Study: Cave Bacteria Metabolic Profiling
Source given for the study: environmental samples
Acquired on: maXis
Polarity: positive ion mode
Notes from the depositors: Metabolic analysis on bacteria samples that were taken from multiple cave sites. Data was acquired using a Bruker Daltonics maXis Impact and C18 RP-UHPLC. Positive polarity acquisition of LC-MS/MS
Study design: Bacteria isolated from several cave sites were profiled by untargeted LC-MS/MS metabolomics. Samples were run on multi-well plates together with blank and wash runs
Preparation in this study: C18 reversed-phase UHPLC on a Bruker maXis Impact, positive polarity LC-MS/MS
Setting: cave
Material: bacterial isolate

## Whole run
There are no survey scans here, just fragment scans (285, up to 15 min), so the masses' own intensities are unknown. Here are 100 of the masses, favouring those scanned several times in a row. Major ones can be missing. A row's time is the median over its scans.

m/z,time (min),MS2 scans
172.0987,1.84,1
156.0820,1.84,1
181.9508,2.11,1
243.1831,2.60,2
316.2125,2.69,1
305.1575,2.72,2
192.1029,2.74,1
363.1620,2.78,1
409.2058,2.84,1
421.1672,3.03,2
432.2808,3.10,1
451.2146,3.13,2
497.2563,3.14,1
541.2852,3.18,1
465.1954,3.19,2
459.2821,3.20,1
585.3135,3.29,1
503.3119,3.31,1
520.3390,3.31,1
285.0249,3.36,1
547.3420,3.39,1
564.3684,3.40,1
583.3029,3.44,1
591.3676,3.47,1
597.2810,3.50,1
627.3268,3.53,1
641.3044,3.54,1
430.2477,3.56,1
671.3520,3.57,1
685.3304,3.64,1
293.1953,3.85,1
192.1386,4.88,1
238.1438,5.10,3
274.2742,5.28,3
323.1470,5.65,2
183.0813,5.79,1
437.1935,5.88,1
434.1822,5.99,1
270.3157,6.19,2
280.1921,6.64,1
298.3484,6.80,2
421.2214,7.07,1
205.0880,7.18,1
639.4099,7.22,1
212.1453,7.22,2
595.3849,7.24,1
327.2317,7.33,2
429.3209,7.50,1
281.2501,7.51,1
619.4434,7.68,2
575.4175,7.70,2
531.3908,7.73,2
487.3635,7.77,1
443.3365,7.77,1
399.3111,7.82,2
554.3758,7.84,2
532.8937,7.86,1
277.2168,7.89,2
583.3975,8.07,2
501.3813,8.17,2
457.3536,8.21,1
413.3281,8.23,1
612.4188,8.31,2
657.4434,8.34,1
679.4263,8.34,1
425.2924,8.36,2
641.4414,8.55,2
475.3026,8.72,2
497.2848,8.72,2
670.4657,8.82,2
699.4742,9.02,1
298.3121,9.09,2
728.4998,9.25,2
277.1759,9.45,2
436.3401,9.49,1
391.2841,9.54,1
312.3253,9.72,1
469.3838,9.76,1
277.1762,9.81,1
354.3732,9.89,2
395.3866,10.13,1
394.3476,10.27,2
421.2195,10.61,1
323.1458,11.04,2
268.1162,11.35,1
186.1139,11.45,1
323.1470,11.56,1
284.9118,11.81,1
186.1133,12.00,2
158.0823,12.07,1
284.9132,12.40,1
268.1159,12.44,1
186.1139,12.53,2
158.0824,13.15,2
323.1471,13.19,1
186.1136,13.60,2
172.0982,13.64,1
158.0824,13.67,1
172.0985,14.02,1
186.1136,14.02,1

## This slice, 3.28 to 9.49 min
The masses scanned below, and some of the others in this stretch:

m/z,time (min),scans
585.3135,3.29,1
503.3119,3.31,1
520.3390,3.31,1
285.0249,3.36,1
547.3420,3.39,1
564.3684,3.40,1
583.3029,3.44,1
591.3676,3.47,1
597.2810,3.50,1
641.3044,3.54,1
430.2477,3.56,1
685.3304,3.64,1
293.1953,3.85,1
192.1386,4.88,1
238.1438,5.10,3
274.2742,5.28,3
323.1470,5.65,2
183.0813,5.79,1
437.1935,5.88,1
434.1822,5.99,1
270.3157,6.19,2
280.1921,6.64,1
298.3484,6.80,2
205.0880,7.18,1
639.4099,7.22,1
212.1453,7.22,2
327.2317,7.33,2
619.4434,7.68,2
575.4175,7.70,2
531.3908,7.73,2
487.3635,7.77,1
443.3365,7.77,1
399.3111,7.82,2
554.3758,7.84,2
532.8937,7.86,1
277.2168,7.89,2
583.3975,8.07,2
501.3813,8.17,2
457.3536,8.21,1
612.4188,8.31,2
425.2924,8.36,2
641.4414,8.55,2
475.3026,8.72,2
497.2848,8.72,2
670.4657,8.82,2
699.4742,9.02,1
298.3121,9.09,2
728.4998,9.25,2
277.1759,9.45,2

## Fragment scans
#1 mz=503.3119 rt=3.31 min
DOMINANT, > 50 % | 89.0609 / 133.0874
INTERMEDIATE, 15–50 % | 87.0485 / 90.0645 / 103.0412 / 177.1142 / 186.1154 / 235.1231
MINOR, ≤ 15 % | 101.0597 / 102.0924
[M+H]+ of C22H46O12, probably undecaethylene glycol, OCCOCCOCCOCCOCCOCCOCCOCCOCCOCCOCCO. Class: Organooxygen compounds. This scan alone may not settle the call.
Peak assignments: 89.0609 C4H9O2+; 101.0597 C5H9O2+; 133.0874 C6H13O3+; 177.1142 C8H17O4+
Chance of each structure for C22H46O12 [M+H]+: 76% undecaethylene glycol, OCCOCCOCCOCCOCCOCCOCCOCCOCCOCCOCCO; 24% not listed

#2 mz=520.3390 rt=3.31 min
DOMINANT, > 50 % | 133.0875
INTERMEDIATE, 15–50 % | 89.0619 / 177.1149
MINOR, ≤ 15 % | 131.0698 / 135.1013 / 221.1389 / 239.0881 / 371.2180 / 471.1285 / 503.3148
Elutes with scan 1, and together they fit one molecule, C22H46O12, as [M+H]+ there and [M+NH4]+ here. That would make the ion C22H50NO12+.
Peak assignments: 131.0698 C6H11O3+; 133.0875 C6H13O3+; 135.1013 C6H15O3+; 221.1389 C10H21O5+

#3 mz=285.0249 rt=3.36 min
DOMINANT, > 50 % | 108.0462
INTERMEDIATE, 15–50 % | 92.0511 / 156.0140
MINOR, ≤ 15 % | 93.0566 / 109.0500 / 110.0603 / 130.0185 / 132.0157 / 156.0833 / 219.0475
[M+H]+ of C10H9ClN4O2S, probably Sulfachloropyridazine, Nc1ccc(S(=O)(=O)Nc2ccc(Cl)nn2)cc1.

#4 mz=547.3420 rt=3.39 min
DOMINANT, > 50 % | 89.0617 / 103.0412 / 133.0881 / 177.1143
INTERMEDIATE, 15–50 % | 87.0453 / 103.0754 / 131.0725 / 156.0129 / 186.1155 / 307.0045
Small ions: 89.0617 C4H9O2+, 87.0453 C4H7O2+. Often a marker: 89.0617 (polyethylene glycol unit); isomers are possible.

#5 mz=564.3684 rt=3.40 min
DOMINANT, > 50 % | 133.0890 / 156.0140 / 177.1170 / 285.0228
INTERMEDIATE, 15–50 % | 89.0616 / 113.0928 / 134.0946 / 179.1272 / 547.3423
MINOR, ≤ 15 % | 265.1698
Neutral losses: NH3 to 547.3423. Small ions: 89.0616 C4H9O2+. Often a marker: 89.0616 (polyethylene glycol unit); isomers are possible.

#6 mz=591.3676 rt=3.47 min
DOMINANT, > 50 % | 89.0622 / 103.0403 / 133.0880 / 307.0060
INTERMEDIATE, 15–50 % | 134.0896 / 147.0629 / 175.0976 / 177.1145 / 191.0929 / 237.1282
No annotation.

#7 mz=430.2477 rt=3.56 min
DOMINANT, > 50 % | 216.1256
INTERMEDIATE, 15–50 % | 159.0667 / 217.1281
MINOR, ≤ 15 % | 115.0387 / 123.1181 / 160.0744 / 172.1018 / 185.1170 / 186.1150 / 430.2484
Tentatively COC(=O)CCC(=O)OCCN1C(C)(C)CC(OC(=O)CCC(=O)OC)CC1(C)C (C21H35NO8, [M+H]+). This scan alone may not settle the call.
Peak assignments: 115.0387 C5H7O3+; 123.1181 C9H15+; 159.0667 C7H11O4+; 160.0744 C10H10NO+; 185.1170 C10H17O3+; 216.1256 C10H18NO4+; 430.2484 precursor
Chance of each structure for C21H35NO8 [M+H]+: 68% COC(=O)CCC(=O)OCCN1C(C)(C)CC(OC(=O)CCC(=O)OC)CC1(C)C; 32% not listed

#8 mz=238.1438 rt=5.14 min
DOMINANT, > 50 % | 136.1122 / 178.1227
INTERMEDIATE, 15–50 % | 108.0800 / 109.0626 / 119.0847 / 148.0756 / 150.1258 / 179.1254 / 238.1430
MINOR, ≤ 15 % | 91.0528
C13H20NO3+; most likely C13H19NO3 as [M+H]+. No structure assigned. This scan alone may not settle the call.
Peak assignments: 91.0528 C7H7+ (C6H13NO3 lost); 108.0800 C7H10N+ (C6H10O3 lost); 119.0847 C9H11+ (C4H9NO3 lost); 136.1122 C9H14N+ (C4H6O3 lost); 148.0756 C9H10NO+ (C4H10O2 lost); 178.1227 C11H16NO+ (C2H4O2 lost); 238.1430 precursor

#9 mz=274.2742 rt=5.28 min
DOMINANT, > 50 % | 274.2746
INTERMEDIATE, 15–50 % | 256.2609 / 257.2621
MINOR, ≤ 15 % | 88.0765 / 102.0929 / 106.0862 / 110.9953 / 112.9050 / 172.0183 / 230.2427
Ion formula probably C16H36NO2+.

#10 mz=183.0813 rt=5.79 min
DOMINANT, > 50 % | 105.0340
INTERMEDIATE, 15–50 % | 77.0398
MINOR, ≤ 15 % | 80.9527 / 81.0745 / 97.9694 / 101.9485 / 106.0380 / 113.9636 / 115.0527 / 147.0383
Tentatively Benzophenone, O=C(c1ccccc1)c1ccccc1 (C13H10O, [M+H]+). This scan alone may not settle the call.
Peak assignments: 77.0398 C6H5+ (C7H6O lost); 105.0340 C7H5O+ (C6H6 lost)
Chance of each structure for C13H10O [M+H]+: 53% Benzophenone, O=C(c1ccccc1)c1ccccc1; 3% 2-cyclopenta-2,4-dien-1-ylidene-1-phenylethanone, O=C(C=C1C=CC=C1)c1ccccc1; 44% not listed

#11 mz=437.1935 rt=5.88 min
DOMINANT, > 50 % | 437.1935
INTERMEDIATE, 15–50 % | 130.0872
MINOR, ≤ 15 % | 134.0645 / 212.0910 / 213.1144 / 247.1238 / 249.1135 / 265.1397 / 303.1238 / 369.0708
Ion formula probably C24H30NaO6+. Another ion of the same compound would help confirm this.

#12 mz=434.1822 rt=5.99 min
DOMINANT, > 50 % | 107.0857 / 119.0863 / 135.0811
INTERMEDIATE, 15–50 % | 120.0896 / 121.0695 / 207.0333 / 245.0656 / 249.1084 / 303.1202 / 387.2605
No confident match or formula.

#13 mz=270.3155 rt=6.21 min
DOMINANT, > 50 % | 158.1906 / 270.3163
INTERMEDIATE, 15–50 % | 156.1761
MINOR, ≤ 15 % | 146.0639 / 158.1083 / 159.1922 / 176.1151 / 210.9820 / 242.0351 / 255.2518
Ion formula probably C18H40N+. Class: Organonitrogen compounds.
Peak assignments: 156.1761 C10H22N+ (C8H18 lost); 158.1906 C10H24N+ (C8H16 lost); 270.3163 precursor

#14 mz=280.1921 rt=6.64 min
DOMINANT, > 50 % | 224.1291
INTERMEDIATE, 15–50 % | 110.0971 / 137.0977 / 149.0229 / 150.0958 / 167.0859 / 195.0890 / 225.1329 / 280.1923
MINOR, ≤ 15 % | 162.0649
Ion formula probably C16H26NO3+.
Peak assignments: 110.0971 C7H12N+ (C9H14O3 lost); 137.0977 C9H13O+ (C7H13NO2 lost); 149.0229 C8H5O3+; 167.0859 C13H11+; 224.1291 C12H18NO3+ (C4H8 lost); 280.1923 precursor

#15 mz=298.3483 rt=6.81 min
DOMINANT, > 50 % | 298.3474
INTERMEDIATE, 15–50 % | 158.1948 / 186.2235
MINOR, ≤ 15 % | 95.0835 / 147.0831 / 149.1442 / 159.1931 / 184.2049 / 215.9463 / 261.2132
Ion formula probably C20H44N+. This scan alone may not settle the call.

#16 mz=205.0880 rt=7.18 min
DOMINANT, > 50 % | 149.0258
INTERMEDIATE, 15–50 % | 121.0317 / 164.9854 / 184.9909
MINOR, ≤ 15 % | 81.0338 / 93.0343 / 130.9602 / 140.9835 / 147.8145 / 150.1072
Ion formula probably C12H13O3+. This scan alone may not settle the call. Some main peaks are unassigned, so the spectrum may be mixed.

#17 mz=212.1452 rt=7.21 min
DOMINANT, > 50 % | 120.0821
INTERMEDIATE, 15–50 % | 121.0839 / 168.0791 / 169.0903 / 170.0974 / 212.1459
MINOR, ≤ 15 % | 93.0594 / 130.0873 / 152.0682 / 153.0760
C15H18N+; most likely C15H17N as [M+H]+. No structure assigned. This scan alone may not settle the call.
Peak assignments: 120.0821 C8H10N+ (C7H8 lost); 168.0791 C12H10N+ (C3H8 lost); 170.0974 C12H12N+ (C3H6 lost); 212.1459 precursor

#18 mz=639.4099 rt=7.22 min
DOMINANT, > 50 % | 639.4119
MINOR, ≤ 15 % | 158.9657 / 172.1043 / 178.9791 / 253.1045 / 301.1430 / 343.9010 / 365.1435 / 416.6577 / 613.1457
Ion formula probably C33H60NaO10+. Another ion of the same compound would help confirm this.

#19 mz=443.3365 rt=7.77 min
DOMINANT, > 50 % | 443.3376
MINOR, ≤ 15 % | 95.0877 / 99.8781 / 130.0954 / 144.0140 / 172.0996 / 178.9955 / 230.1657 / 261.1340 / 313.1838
No annotation.

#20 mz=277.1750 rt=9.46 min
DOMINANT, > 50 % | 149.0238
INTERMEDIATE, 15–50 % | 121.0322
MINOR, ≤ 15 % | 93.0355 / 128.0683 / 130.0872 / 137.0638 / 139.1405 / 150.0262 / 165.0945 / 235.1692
Unknown.

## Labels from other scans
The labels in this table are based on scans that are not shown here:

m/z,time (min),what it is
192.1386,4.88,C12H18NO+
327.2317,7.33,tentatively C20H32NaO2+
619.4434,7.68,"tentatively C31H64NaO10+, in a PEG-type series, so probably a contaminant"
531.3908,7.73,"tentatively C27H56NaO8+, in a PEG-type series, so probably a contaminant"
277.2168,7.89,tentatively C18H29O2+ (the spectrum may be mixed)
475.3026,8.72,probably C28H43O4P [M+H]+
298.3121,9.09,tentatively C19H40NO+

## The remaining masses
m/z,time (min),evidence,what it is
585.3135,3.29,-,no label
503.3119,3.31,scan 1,"likely undecaethylene glycol, C22H46O12 [M+H]+, usually a lab contaminant"
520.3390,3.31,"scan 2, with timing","probably [M+NH4]+ of the molecule that gives 503.3119 (likely undecaethylene glycol), usually a lab contaminant"
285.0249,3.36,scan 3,"likely Sulfachloropyridazine, C10H9ClN4O2S [M+H]+, often an added standard"
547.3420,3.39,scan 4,no label
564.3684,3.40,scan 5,no label
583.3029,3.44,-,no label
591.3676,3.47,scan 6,no label
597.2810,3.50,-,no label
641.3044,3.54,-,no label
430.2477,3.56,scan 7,"tentatively COC(=O)CCC(=O)OCCN1C(C)(C)CC(OC(=O)CCC(=O)OC)CC1(C)C, C21H35NO8 [M+H]+, usually a lab contaminant"
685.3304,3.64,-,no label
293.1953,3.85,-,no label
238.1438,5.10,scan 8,probably C13H19NO3 [M+H]+
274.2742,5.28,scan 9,tentatively C16H36NO2+
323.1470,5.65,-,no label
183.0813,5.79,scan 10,"tentatively Benzophenone, C13H10O [M+H]+, usually a lab contaminant"
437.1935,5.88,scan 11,tentatively C24H30NaO6+
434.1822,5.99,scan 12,no label
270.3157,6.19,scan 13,tentatively C18H40N+
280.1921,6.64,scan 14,tentatively C16H26NO3+
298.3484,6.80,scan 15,tentatively C20H44N+
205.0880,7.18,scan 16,tentatively C12H13O3+ (the spectrum may be mixed)
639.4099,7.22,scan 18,tentatively C33H60NaO10+
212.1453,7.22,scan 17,probably C15H17N [M+H]+
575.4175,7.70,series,"likely a PEG-type polymer or detergent, in a series with steps of C2H4O"
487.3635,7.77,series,"likely a PEG-type polymer or detergent, in a series with steps of C2H4O"
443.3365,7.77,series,"likely a PEG-type polymer or detergent, in a series with steps of C2H4O"
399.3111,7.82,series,"likely a PEG-type polymer or detergent, in a series with steps of C2H4O"
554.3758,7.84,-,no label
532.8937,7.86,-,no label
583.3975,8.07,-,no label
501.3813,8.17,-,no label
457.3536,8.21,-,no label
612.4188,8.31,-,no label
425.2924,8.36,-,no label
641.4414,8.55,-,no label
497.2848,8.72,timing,probably [M+Na]+ of the molecule that gives 475.3026 (C28H43O4P)
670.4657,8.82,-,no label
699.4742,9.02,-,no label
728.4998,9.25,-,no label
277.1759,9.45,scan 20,no label

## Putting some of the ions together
- At 3.31 min, 2 masses probably come from one molecule, likely undecaethylene glycol (C22H46O12), usually a lab contaminant: 503.3119 [M+H]+ and 520.3390 [M+NH4]+.
- At 8.72 min, 2 masses probably come from one molecule, C28H43O4P: 475.3026 [M+H]+ and 497.2848 [M+Na]+.